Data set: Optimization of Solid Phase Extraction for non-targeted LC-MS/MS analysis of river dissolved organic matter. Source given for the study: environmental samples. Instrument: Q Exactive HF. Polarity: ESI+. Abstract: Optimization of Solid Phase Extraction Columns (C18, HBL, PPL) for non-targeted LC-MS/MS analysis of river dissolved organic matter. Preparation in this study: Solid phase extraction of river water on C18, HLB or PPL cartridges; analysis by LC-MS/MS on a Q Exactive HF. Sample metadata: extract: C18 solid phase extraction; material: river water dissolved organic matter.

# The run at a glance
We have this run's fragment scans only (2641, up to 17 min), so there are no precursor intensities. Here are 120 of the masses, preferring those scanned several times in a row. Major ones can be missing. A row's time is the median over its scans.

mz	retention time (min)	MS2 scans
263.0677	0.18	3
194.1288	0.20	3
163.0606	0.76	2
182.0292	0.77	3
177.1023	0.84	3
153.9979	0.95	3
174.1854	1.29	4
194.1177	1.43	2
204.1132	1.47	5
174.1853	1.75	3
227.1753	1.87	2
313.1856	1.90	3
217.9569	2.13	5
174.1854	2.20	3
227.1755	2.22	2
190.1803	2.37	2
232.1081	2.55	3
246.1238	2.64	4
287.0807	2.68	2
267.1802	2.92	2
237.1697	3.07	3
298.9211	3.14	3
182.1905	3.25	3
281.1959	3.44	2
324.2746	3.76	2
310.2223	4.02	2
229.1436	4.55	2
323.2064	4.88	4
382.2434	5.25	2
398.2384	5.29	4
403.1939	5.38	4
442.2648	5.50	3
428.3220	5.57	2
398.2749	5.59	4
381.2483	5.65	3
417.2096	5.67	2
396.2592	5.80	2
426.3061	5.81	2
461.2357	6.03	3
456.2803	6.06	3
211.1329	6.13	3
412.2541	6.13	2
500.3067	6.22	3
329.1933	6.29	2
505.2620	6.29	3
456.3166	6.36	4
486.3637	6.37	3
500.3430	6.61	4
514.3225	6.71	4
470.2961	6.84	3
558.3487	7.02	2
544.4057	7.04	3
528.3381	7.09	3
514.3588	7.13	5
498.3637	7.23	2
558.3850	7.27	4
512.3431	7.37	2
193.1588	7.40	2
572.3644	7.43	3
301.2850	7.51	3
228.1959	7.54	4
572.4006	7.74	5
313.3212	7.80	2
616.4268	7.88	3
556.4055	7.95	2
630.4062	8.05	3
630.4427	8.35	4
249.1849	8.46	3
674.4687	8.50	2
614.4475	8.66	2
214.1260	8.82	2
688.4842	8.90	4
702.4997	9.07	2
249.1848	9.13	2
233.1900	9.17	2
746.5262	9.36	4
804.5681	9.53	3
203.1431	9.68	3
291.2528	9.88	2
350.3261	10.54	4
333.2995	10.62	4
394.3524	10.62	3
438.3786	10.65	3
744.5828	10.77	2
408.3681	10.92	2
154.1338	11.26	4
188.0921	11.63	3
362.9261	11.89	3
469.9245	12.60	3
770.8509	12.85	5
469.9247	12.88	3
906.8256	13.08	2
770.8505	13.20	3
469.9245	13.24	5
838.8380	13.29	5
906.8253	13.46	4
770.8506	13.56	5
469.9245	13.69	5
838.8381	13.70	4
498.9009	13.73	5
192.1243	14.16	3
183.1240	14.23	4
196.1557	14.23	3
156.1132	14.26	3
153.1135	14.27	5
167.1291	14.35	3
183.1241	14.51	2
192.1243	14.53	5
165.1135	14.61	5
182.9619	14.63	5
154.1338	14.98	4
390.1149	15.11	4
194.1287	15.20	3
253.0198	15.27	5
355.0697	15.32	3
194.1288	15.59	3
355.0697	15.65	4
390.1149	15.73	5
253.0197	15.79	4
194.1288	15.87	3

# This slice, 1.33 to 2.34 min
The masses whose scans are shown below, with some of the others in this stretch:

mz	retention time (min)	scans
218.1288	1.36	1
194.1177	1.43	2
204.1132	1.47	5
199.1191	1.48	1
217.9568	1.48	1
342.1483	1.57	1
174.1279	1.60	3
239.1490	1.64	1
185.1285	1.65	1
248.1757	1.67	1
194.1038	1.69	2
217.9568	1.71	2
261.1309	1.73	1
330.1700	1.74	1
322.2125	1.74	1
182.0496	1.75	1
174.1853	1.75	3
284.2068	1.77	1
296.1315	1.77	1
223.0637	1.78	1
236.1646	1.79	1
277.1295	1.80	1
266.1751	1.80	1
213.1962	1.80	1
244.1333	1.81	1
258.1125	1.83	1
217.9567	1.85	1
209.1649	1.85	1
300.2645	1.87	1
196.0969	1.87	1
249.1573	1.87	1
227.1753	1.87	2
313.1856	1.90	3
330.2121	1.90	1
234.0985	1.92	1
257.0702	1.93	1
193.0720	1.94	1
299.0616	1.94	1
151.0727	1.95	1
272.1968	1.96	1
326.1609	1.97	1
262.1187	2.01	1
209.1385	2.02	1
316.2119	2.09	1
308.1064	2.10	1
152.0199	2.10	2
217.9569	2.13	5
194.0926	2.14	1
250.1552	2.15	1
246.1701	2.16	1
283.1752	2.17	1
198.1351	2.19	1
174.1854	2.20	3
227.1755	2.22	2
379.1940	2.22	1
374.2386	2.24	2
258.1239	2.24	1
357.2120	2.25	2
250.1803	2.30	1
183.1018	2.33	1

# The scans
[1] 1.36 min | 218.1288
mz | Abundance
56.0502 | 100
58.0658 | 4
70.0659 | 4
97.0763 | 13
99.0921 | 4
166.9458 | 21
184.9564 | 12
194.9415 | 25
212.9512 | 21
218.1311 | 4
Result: Noramidopyrine, CNc1c(C)n(C)n(-c2ccccc2)c1=O; C12H15N3O, [M+H]+. No standard was run. Confidence 0.90. Class: Azoles.
Fragment ions:
  218.1311 precursor
  99.0921 C5H11N2+ loss of C7H5NO
  97.0763 C5H9N2+ loss of C7H7NO
  58.0658 C3H8N+ loss of C9H8N2O
  56.0502 C3H6N+ loss of C9H10N2O
Chance of each structure for C12H15N3O [M+H]+:
  Noramidopyrine, CNc1c(C)n(C)n(-c2ccccc2)c1=O (90%)
  not listed (10%)

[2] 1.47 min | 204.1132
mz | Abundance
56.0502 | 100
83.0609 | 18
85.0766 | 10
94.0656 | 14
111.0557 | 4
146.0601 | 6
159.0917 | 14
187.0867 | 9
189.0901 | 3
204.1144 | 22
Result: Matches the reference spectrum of 4-Aminoantipyrine. Formula C11H13N3O, ion [M+H]+, structure Cc1c(N)c(=O)n(-c2ccccc2)n1C. Class: Organoheterocyclic compounds > Azoles.
Fragment ions:
  204.1144 precursor
  187.0867 C11H11N2O+ loss of NH3
  159.0917 C10H11N2+ loss of CH3NO
  146.0601 C9H8NO+ loss of C2H6N2
  111.0557 C5H7N2O+ loss of C6H7N
  94.0656 C6H8N+ loss of C5H6N2O
  85.0766 C4H9N2+ loss of C7H5NO
  83.0609 C4H7N2+ loss of C7H7NO
  56.0502 C3H6N+ loss of C8H8N2O

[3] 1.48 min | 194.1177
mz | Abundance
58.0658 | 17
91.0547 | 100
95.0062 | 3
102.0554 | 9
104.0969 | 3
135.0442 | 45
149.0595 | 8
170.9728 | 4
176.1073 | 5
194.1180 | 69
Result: Composition C11H16NO2+; not identified further. Confidence 1.00.
Fragment ions:
  194.1180 precursor
  176.1073 C11H14NO+ loss of H2O
  149.0595 C9H9O2+ loss of C2H7N
  135.0442 C8H7O2+ loss of C3H9N
  102.0554 C4H8NO2+ loss of C7H8
  91.0547 C7H7+ loss of C4H9NO2
  58.0658 C3H8N+ loss of C8H8O2
Chance of each structure for C11H16NO2 [M]+:
  benzyl-(carboxymethyl)-dimethylazanium, C[N+](C)(CC(=O)O)Cc1ccccc1 (6%)
  (4-carboxyphenyl)methyl-trimethylazanium, C[N+](C)(C)Cc1ccc(C(=O)O)cc1 (4%)
  not listed (90%)

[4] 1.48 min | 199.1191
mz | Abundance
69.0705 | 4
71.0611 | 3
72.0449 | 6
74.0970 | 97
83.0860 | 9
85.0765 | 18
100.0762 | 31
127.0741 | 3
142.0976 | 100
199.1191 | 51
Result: [M+H]+ of C8H14N4O2; best candidate, uncertain: Mebicar, CN1C(=O)N(C)C2C1N(C)C(=O)N2C. Confidence 0.69. Class: Azolidines.
Fragment ions:
  199.1191 precursor
  142.0976 C6H12N3O+ loss of C2H3NO
  100.0762 C5H10NO+ loss of C3H5N3O
  85.0765 C4H9N2+ loss of C4H6N2O2
  83.0860 C6H11+ loss of C2H4N4O2
  74.0970 C4H12N+ loss of C4H3N3O2
  72.0449 C3H6NO+ loss of C5H9N3O
Chance of each structure for C8H14N4O2 [M+H]+:
  Mebicar, CN1C(=O)N(C)C2C1N(C)C(=O)N2C (69%)
  not listed (31%)

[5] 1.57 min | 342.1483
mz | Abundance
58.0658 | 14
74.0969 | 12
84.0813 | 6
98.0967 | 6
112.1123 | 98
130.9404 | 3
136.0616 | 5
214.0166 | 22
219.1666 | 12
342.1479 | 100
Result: Putatively Sulpiride (C15H23N3O4S, [M+H]+): CCN1CCCC1CN=C(O)c1cc(S(N)(=O)=O)ccc1OC. Class: Benzenoids > Benzene and substituted derivatives.
Fragment ions:
  342.1479 precursor
  214.0166 C8H8NO4S+ loss of C7H16N2
  112.1123 C7H14N+ (piece *CC1CCCN1CC)
  98.0967 C6H12N+ (piece *C1CCCN1CC)
  84.0813 C5H10N+
  58.0658 C3H8N+

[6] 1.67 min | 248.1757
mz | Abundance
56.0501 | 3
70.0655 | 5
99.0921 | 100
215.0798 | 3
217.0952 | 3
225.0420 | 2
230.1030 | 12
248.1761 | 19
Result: C14H22N3O+; most likely C14H21N3O as [M+H]+. No structure assigned. Confidence 0.99.
Fragment ions:
  248.1761 precursor
  99.0921 C5H11N2+ loss of C9H11NO
  70.0655 C4H8N+ loss of C10H14N2O
Chance of each structure for C14H21N3O [M+H]+:
  N-(2,6-dimethylphenyl)-2-piperazin-1-ylacetamide, Cc1cccc(C)c1NC(=O)CN1CCNCC1 (49%)
  not listed (51%)

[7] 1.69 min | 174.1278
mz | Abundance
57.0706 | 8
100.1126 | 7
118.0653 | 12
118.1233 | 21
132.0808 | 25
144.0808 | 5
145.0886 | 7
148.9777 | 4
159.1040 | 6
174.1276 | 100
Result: [M+H]+ of C12H15N; best candidate, uncertain: 2,2,4-Trimethyl-1,2-dihydroquinoline, CC1=CC(C)(C)Nc2ccccc21. Confidence 0.57.
Fragment ions:
  174.1276 precursor
  159.1040 C11H13N+•
  145.0886 C10H11N+•
  144.0808 C10H10N+ loss of C2H6
  132.0808 C9H10N+ loss of C3H6
  118.0653 C8H8N+ loss of C4H8
  57.0706 C4H9+ loss of C8H7N
Chance of each structure for C12H15N [M+H]+:
  2,2,4-Trimethyl-1,2-dihydroquinoline, CC1=CC(C)(C)Nc2ccccc21 (57%)
  3-(2-methylpropyl)-1H-indole, CC(C)Cc1c[nH]c2ccccc12 (7%)
  3-butyl-1H-indole, CCCCc1c[nH]c2ccccc12 (4%)
  not listed (32%)

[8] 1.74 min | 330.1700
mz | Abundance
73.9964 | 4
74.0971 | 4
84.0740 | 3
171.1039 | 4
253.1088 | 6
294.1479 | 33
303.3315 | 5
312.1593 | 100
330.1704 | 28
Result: C19H24NO4+; most likely C19H23NO4 as [M+H]+. No structure assigned. Confidence 0.92.
Fragment ions:
  330.1704 precursor
  312.1593 C19H22NO3+ loss of H2O
Chance of each structure for C19H23NO4 [M+H]+:
  Naloxol, C=CCN1CCC23c4c5ccc(O)c4OC2C(O)CCC3(O)C1C5 (24%)
  C=CCN1CC2Cc3ccc(O)c4c3C3(C1)C(O4)C(O)CCC23O (6%)
  C=CCN1CCC23C4=C5CC(=O)C(O)=C4OC2CCCC3(O)C1C5 (4%)
  C=CCN1CCC23CC(=O)CCC2(O)C1Cc1ccc(O)c(O)c13 (4%)
  Oc1ccc2c3c1OC1C(O)CCC4(O)C(C2)N(C2CC2)CCC314 (3%)
  not listed (59%)

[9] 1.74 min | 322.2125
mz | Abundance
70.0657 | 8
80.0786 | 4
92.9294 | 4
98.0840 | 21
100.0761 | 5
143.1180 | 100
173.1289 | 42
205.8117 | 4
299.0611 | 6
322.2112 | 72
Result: [M+H]+, C17H27N3O3, Cc1cccc(C)c1NC(=O)CN1CCN(CC(O)CO)CC1, O-Desarylranolazine [level 2].
Fragment ions:
  322.2112 precursor
  173.1289 C8H17N2O2+ (piece *CN1CCN(CC(O)CO)CC1)
  143.1180 C7H15N2O+ loss of C10H13NO2
  100.0761 C5H10NO+
  70.0657 C4H8N+

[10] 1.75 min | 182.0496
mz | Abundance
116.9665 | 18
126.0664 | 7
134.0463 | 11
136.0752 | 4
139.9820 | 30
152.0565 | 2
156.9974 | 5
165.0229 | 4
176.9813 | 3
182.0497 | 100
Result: Composition C6H8N5S+; not identified further.

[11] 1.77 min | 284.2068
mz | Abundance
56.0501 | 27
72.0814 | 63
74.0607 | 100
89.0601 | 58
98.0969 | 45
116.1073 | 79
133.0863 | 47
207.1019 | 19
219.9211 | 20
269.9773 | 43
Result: Best ion formula, uncertain: C12H30NO6+. This spectrum alone may not be enough to confirm it. Confidence 0.73.
Fragment ions:
  133.0863 C6H13O3+
  89.0601 C4H9O2+

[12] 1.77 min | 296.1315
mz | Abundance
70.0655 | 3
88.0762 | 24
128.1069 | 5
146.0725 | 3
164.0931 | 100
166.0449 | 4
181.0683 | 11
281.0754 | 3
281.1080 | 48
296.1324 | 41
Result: C15H22NO3S+; most likely C15H21NO3S as [M+H]+. No structure assigned.

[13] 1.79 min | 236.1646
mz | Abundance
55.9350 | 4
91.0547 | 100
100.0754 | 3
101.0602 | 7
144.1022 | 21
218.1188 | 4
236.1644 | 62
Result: C14H22NO2+; most likely C14H22NO2 as [M]+. No structure assigned. Confidence 0.71.
Fragment ions:
  236.1644 precursor
  144.1022 C7H14NO2+ loss of C7H8
  101.0602 C5H9O2+ loss of C9H13N
  91.0547 C7H7+ loss of C7H15NO2
Chance of each structure for C14H22NO2 [M]+:
  C[N+](C)(CCCCC(=O)O)Cc1ccccc1 (in silico) (17%)
  not listed (83%)

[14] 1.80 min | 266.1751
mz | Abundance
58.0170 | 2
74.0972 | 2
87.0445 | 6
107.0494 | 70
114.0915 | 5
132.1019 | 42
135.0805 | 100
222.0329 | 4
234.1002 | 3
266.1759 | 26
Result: Composition C15H24NO3+; not identified further. Confidence 1.00.
Fragment ions:
  266.1759 precursor
  135.0805 C9H11O+ loss of C6H13NO2
  132.1019 C6H14NO2+ loss of C9H10O
  114.0915 C6H12NO+ loss of C9H12O2
  107.0494 C7H7O+ loss of C8H17NO2
  87.0445 C4H7O2+ loss of C11H17NO

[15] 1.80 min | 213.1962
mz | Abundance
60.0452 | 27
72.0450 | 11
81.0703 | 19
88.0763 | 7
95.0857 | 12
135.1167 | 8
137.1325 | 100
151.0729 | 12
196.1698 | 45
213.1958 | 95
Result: Composition C12H25N2O+; not identified further. Confidence 0.99.
Fragment ions:
  213.1958 precursor
  196.1698 C12H22NO+ loss of NH3
  137.1325 C10H17+ loss of C2H8N2O
  135.1167 C10H15+
  95.0857 C7H11+ loss of C5H14N2O
  88.0763 C4H10NO+ loss of C8H15N
  81.0703 C6H9+ loss of C6H16N2O
  72.0450 C3H6NO+ loss of C9H19N
  60.0452 C2H6NO+ loss of C10H19N

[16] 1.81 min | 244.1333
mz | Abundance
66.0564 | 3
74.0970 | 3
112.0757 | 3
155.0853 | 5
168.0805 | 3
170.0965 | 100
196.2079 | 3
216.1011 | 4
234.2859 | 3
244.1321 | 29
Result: Composition C15H18NO2+; not identified further. Confidence 0.96.
Fragment ions:
  244.1321 precursor
  170.0965 C12H12N+ loss of C3H6O2
  155.0853 C12H11+ loss of C3H7NO2

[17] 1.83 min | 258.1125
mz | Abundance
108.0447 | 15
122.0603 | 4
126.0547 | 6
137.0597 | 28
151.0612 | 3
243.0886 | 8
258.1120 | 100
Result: C15H16NO3+; most likely C15H15NO3 as [M+H]+. No structure assigned. Confidence 0.88.
Fragment ions:
  258.1120 precursor
  243.0886 C14H13NO3+•
  137.0597 C8H9O2+ loss of C7H7NO
  126.0547 C6H8NO2+ loss of C9H8O
  122.0603 C7H8NO+ loss of C8H8O2
  108.0447 C6H6NO+ loss of C9H10O2

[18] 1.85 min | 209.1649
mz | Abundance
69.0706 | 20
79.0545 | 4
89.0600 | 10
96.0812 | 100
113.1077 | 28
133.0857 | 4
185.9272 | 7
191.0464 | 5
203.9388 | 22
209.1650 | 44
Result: Composition C12H21N2O+; not identified further. Confidence 0.97.
Fragment ions:
  209.1650 precursor
  113.1077 C6H13N2+ loss of C6H8O
  96.0812 C6H10N+ loss of C6H11NO
  79.0545 C6H7+ loss of C6H14N2O
  69.0706 C5H9+ loss of C7H12N2O

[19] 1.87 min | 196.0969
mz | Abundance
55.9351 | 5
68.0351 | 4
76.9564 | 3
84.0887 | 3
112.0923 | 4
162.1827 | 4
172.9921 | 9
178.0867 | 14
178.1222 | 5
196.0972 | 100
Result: C10H14NO3+; most likely C10H13NO3 as [M+H]+. No structure assigned.

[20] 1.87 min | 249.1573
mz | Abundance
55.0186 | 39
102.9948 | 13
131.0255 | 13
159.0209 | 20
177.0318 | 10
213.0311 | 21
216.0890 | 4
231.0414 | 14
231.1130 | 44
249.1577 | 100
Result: Composition C12H22N2NaO2+; not identified further. This ion alone may not settle the call.

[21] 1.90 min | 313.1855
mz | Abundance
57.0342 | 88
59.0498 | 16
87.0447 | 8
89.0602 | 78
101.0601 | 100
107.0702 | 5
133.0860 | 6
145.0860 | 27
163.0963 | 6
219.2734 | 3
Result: C13H29O8+; most likely C13H28O8 as [M+H]+. No structure assigned. Confidence 1.00. Class: Glycerolipids.
Fragment ions:
  163.0963 C7H15O4+ loss of C6H14O4
  145.0860 C7H13O3+
  133.0860 C6H13O3+ loss of C7H16O5
  107.0702 C4H11O3+
  101.0601 C5H9O2+
  89.0602 C4H9O2+
  87.0447 C4H7O2+
  59.0498 C3H7O+
  57.0342 C3H5O+
Chance of each structure for C13H28O8 [M+H]+:
  OCCOCCOCCOCC(O)COCCOCCO (in silico) (13%)
  OCCOCCOCCOCC(CO)OCCOCCO (8%)
  OCCOCCOCC(COCCO)OCCOCCO (4%)
  pentaerythritol ethoxylate (3/4 EO/OH), OCCOCC(COCCO)(COCCO)COCCO (3%)
  not listed (72%)

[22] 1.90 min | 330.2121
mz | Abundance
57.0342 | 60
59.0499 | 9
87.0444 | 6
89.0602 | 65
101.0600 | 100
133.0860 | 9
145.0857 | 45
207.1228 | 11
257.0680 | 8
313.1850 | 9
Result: Comes out with scan 21, and together they fit one molecule, C13H28O8, as [M+H]+ there and [M+NH4]+ here. That would make the ion C13H32NO8+.
Fragment ions:
  145.0857 C7H13O3+
  133.0860 C6H13O3+
  101.0600 C5H9O2+
  89.0602 C4H9O2+
  87.0444 C4H7O2+
  59.0499 C3H7O+
  57.0342 C3H5O+
Chance of each structure for C13H28O8 [M+NH4]+:
  OCCOCCOCCOCC(O)COCCOCCO (in silico) (16%)
  OCCOCCOCCOCC(CO)OCCOCCO (4%)
  pentaerythritol ethoxylate (3/4 EO/OH), OCCOCC(COCCO)(COCCO)COCCO (3%)
  not listed (77%)

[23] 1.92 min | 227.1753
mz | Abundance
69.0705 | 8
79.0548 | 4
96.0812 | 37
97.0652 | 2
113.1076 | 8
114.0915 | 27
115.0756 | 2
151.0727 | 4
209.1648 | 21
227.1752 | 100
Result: Composition C12H23N2O2+; not identified further. Confidence 0.99.
Fragment ions:
  227.1752 precursor
  209.1648 C12H21N2O+ loss of H2O
  115.0756 C6H11O2+ loss of C6H12N2
  114.0915 C6H12NO+ loss of C6H11NO
  113.1076 C6H13N2+ loss of C6H10O2
  97.0652 C6H9O+ loss of C6H14N2O
  96.0812 C6H10N+ loss of C6H13NO2
  79.0548 C6H7+ loss of C6H16N2O2
  69.0705 C5H9+ loss of C7H14N2O2

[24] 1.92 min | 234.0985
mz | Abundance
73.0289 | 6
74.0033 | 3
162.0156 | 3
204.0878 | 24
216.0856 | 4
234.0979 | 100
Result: C10H12N5O2+; most likely C10H11N5O2 as [M+H]+. No structure assigned. Confidence 0.89.
Fragment ions:
  234.0979 precursor
  204.0878 C9H10N5O+ loss of CH2O
  73.0289 C3H5O2+ loss of C7H7N5
Chance of each structure:
  Cc1ncc(C=Nc2ncn[nH]2)c(CO)c1O as [M+H]+ (7%)
  Cn1c(N)nnc1Nc1cccc2c1OCO2 as [M+H]+ (4%)
  Nc1ncnc2c(C3OC(CO)CC3O)[nH]nc12 as [M+H-H2O]+ (4%)
  not listed (85%)

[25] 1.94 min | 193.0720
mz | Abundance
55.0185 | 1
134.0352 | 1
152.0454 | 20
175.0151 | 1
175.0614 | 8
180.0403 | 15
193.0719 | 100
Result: Composition C8H9N4O2+; not identified further. Confidence 0.99.
Fragment ions:
  193.0719 precursor
  175.0614 C8H7N4O+ loss of H2O
  152.0454 C6H6N3O2+ loss of C2H3N
  134.0352 C6H4N3O+ loss of C2H5NO

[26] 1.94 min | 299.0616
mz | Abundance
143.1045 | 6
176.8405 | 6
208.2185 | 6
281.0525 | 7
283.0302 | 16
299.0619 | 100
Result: Best ion formula, uncertain: C12H16N2O3PS+. A better scan would help confirm this.

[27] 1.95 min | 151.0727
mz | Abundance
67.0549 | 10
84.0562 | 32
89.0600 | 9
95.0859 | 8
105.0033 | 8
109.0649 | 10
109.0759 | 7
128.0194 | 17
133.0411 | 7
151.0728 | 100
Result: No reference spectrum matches. Formula: undetermined. Fragments with one fitting formula: 109.0759 C6H9N2+, 109.0649 C7H9O+, 95.0859 C7H11+, 89.0600 C4H9O2+. Commonly read as 89.0600 (polyethylene glycol unit), though other structures fit.

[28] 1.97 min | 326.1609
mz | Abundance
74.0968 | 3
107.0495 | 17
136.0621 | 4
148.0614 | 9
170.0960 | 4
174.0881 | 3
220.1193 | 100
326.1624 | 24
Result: Best ion formula, uncertain: C17H20N5O2+. Confidence 0.67.
Fragment ions:
  326.1624 precursor
  220.1193 C10H14N5O+ loss of C7H6O
  148.0614 C6H6N5+ loss of C11H14O2
  107.0495 C7H7O+
Chance of each structure for C17H19N5O2 [M+H]+:
  4-[[[9-(oxan-2-yl)purin-6-yl]amino]methyl]phenol, Oc1ccc(CNc2ncnc3c2ncn3C2CCCCO2)cc1 (43%)
  2-[[[9-(oxan-2-yl)purin-6-yl]amino]methyl]phenol, Oc1ccccc1CNc1ncnc2c1ncn2C1CCCCO1 (3%)
  not listed (54%)

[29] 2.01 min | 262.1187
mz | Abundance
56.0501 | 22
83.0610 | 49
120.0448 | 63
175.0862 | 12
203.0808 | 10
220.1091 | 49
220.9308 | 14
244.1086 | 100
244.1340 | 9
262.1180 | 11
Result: C13H16N3O3+; most likely C13H15N3O3 as [M+H]+. No structure assigned. Confidence 0.98. Class: Azoles.
Fragment ions:
  262.1180 precursor
  244.1086 C13H14N3O2+ loss of H2O
  220.1091 C11H14N3O2+ loss of C2H2O
  203.0808 C11H11N2O2+ loss of C2H5NO
  175.0862 C10H11N2O+ loss of C3H5NO2
  120.0448 C7H6NO+ loss of C6H10N2O2
  83.0610 C4H7N2+ loss of C9H9NO3
  56.0501 C3H6N+
Chance of each structure for C13H15N3O3 [M+H]+:
  CC(=O)Nc1c(C)n(C)n(-c2cccc(O)c2)c1=O (in silico) (12%)
  CC(=O)Nc1c(C)n(C)n(-c2ccccc2O)c1=O (in silico) (5%)
  not listed (83%)

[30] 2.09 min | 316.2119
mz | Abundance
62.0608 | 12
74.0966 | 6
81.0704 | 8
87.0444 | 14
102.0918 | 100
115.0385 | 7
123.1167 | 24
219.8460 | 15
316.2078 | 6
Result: C16H30NO5+; most likely C16H29NO5 as [M+H]+. No structure assigned. Confidence 0.94. Class: Fatty Acyls.
Fragment ions:
  123.1167 C9H15+ loss of C7H15NO5
  115.0385 C5H7O3+
  102.0918 C5H12NO+
  87.0444 C4H7O2+
  81.0704 C6H9+
  74.0966 C4H12N+
  62.0608 C2H8NO+
Chance of each structure for C16H29NO5 [M+H]+:
  COC(=O)CCC(=O)OCCN1C(C)(C)CC(O)CC1(C)C (10%)
  CC1(C)CC(OC(=O)CCCC(=O)O)CC(C)(C)N1CCO (in silico) (4%)
  COC(=O)CCC(=O)OC1CC(C)(C)N(CCO)C(C)(C)C1 (in silico) (4%)
  not listed (82%)

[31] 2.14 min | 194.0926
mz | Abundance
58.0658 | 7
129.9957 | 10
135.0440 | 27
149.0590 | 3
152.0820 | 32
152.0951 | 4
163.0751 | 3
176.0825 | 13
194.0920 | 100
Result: Composition C9H12N3O2+; not identified further. Confidence 0.97.
Fragment ions:
  194.0920 precursor
  176.0825 C9H10N3O+ loss of H2O
  152.0951 C8H12N2O+•
  152.0820 C7H10N3O+ loss of C2H2O
  135.0440 C8H7O2+ loss of CH5N3
  58.0658 C3H8N+ loss of C6H4N2O2
Chance of each structure for C9H11N3O2 [M+H]+:
  CC(=O)Nc1cccc(NC(C)=O)n1 (18%)
  not listed (82%)

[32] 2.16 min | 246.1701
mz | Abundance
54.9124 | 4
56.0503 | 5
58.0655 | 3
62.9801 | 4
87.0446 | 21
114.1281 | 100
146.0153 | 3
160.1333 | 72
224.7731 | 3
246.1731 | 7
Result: Composition C12H24NO4+; not identified further. Confidence 1.00. Class: Carboxylic acids and derivatives.
Fragment ions:
  246.1731 precursor
  160.1333 C8H18NO2+ loss of C4H6O2
  114.1281 C7H16N+ loss of C5H8O4
  87.0446 C4H7O2+ loss of C8H17NO2
  56.0503 C3H6N+ loss of C9H18O4

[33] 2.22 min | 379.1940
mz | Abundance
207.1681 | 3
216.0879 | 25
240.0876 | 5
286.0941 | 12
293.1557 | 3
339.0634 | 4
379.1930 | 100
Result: Composition C15H32NaO9+; not identified further. This ion alone may not settle the call.

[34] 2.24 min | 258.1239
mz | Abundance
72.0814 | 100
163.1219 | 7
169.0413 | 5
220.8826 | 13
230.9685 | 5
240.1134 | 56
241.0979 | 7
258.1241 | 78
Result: C14H16N3O2+; most likely C14H15N3O2 as [M+H]+. No structure assigned. Confidence 0.93.
Fragment ions:
  258.1241 precursor
  241.0979 C14H13N2O2+ loss of NH3
  240.1134 C14H14N3O+ loss of H2O
  72.0814 C4H10N+ loss of C10H6N2O2

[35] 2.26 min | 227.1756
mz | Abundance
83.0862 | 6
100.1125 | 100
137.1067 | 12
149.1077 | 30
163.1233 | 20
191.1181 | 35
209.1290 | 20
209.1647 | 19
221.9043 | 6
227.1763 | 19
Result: Best ion formula, uncertain: C12H23N2O2+. Confidence 0.75.
Fragment ions:
  227.1763 precursor
  209.1647 C12H21N2O+ loss of H2O
  163.1233 C10H15N2+
  149.1077 C9H13N2+
  137.1067 C8H13N2+ loss of C4H10O2
  100.1125 C6H14N+ loss of C6H9NO2
  83.0862 C6H11+ loss of C6H12N2O2

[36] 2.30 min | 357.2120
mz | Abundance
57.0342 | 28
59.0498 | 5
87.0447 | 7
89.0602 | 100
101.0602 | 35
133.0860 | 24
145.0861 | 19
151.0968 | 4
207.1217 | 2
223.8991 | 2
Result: C15H33O9+; most likely C15H32O9 as [M+H]+. No structure assigned. Confidence 0.99. Class: Glycerolipids.
Fragment ions:
  145.0861 C7H13O3+
  133.0860 C6H13O3+
  101.0602 C5H9O2+
  89.0602 C4H9O2+
  87.0447 C4H7O2+
  59.0498 C3H7O+
  57.0342 C3H5O+
Chance of each structure for C15H32O9 [M+H]+:
  1,3-bis[2-[2-(2-hydroxyethoxy)ethoxy]ethoxy]propan-2-ol, OCCOCCOCCOCC(O)COCCOCCOCCO (16%)
  not listed (84%)

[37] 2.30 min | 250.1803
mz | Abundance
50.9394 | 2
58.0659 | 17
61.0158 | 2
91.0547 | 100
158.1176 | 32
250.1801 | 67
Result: C15H24NO2+; most likely C15H24NO2 as [M]+. No structure assigned. Confidence 0.91. Class: Benzene and substituted derivatives.
Fragment ions:
  250.1801 precursor
  158.1176 C8H16NO2+ loss of C7H8
  91.0547 C7H7+ loss of C8H17NO2
  58.0659 C3H8N+ loss of C12H16O2
Chance of each structure for C15H24NO2 [M]+:
  C[N+](C)(CCCCCC(=O)O)Cc1ccccc1 (in silico) (23%)
  not listed (77%)

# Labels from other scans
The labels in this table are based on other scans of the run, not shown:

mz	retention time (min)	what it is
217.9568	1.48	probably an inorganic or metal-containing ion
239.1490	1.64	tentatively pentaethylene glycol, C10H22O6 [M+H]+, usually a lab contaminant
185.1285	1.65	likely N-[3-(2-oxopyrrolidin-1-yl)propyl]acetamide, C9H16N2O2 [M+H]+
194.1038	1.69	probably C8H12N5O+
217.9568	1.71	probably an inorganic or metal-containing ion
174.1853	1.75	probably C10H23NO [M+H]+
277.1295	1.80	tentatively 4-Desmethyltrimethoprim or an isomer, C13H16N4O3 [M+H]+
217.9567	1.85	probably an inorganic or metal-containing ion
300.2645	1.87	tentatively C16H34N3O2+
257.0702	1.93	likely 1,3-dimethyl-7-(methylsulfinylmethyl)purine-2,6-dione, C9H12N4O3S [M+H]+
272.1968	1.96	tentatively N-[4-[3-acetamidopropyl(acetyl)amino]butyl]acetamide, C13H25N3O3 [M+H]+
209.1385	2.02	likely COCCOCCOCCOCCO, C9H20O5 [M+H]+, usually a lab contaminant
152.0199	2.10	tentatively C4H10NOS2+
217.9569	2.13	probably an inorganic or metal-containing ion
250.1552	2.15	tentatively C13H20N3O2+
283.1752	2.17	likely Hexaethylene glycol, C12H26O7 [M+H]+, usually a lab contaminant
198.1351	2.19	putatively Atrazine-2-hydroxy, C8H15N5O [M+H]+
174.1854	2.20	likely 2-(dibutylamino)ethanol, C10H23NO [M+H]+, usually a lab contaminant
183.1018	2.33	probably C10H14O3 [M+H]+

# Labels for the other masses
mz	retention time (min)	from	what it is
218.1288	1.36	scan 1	Noramidopyrine, C12H15N3O [M+H]+
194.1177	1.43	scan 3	C11H16NO2+
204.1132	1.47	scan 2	putatively 4-Aminoantipyrine, C11H13N3O [M+H]+
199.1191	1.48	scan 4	tentatively Mebicar, C8H14N4O2 [M+H]+
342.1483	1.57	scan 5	putatively Sulpiride, C15H23N3O4S [M+H]+
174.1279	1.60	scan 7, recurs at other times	tentatively 2,2,4-Trimethyl-1,2-dihydroquinoline, C12H15N [M+H]+, usually a lab contaminant (perhaps background, or a peak's tail)
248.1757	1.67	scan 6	probably C14H21N3O [M+H]+
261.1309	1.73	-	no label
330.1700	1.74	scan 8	probably C19H23NO4 [M+H]+
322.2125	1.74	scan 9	putatively O-Desarylranolazine, C17H27N3O3 [M+H]+
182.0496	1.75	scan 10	probably C6H8N5S+
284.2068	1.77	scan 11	tentatively C12H30NO6+
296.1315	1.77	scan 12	probably C15H21NO3S [M+H]+
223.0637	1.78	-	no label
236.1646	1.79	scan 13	probably C14H22NO2 [M]+
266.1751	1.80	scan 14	C15H24NO3+
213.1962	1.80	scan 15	C12H25N2O+
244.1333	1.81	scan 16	C15H18NO2+
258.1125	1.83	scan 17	probably C15H15NO3 [M+H]+
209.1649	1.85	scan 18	C12H21N2O+
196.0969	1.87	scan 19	probably C10H13NO3 [M+H]+
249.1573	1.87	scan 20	probably C12H22N2NaO2+
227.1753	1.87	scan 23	C12H23N2O2+
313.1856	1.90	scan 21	probably C13H28O8 [M+H]+
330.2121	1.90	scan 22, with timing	probably [M+NH4]+ of the molecule that gives 313.1856 (C13H28O8)
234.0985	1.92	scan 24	probably C10H11N5O2 [M+H]+
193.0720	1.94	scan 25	C8H9N4O2+
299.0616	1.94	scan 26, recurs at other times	tentatively C12H16N2O3PS+ (perhaps background, or a peak's tail)
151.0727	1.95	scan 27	no label
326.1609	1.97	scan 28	tentatively C17H20N5O2+
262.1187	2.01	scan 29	probably C13H15N3O3 [M+H]+
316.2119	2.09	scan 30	probably C16H29NO5 [M+H]+
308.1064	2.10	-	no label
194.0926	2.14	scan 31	C9H12N3O2+
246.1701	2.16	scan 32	C12H24NO4+
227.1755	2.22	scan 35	tentatively C12H23N2O2+
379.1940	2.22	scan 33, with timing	probably [M+Na]+ of the molecule that gives 357.2120 (C15H32O9)
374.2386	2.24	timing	probably [M+NH4]+ of the molecule that gives 357.2120 (C15H32O9)
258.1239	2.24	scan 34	probably C14H15N3O2 [M+H]+
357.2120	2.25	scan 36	probably C15H32O9 [M+H]+
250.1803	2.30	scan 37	probably C15H24NO2 [M]+

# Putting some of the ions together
- At 1.90 min, 2 masses probably come from one molecule, C13H28O8: 313.1856 [M+H]+ and 330.2121 [M+NH4]+.
- At 2.25 min, 3 masses probably come from one molecule, C15H32O9: 357.2120 [M+H]+, 379.1940 [M+Na]+ and 374.2386 [M+NH4]+.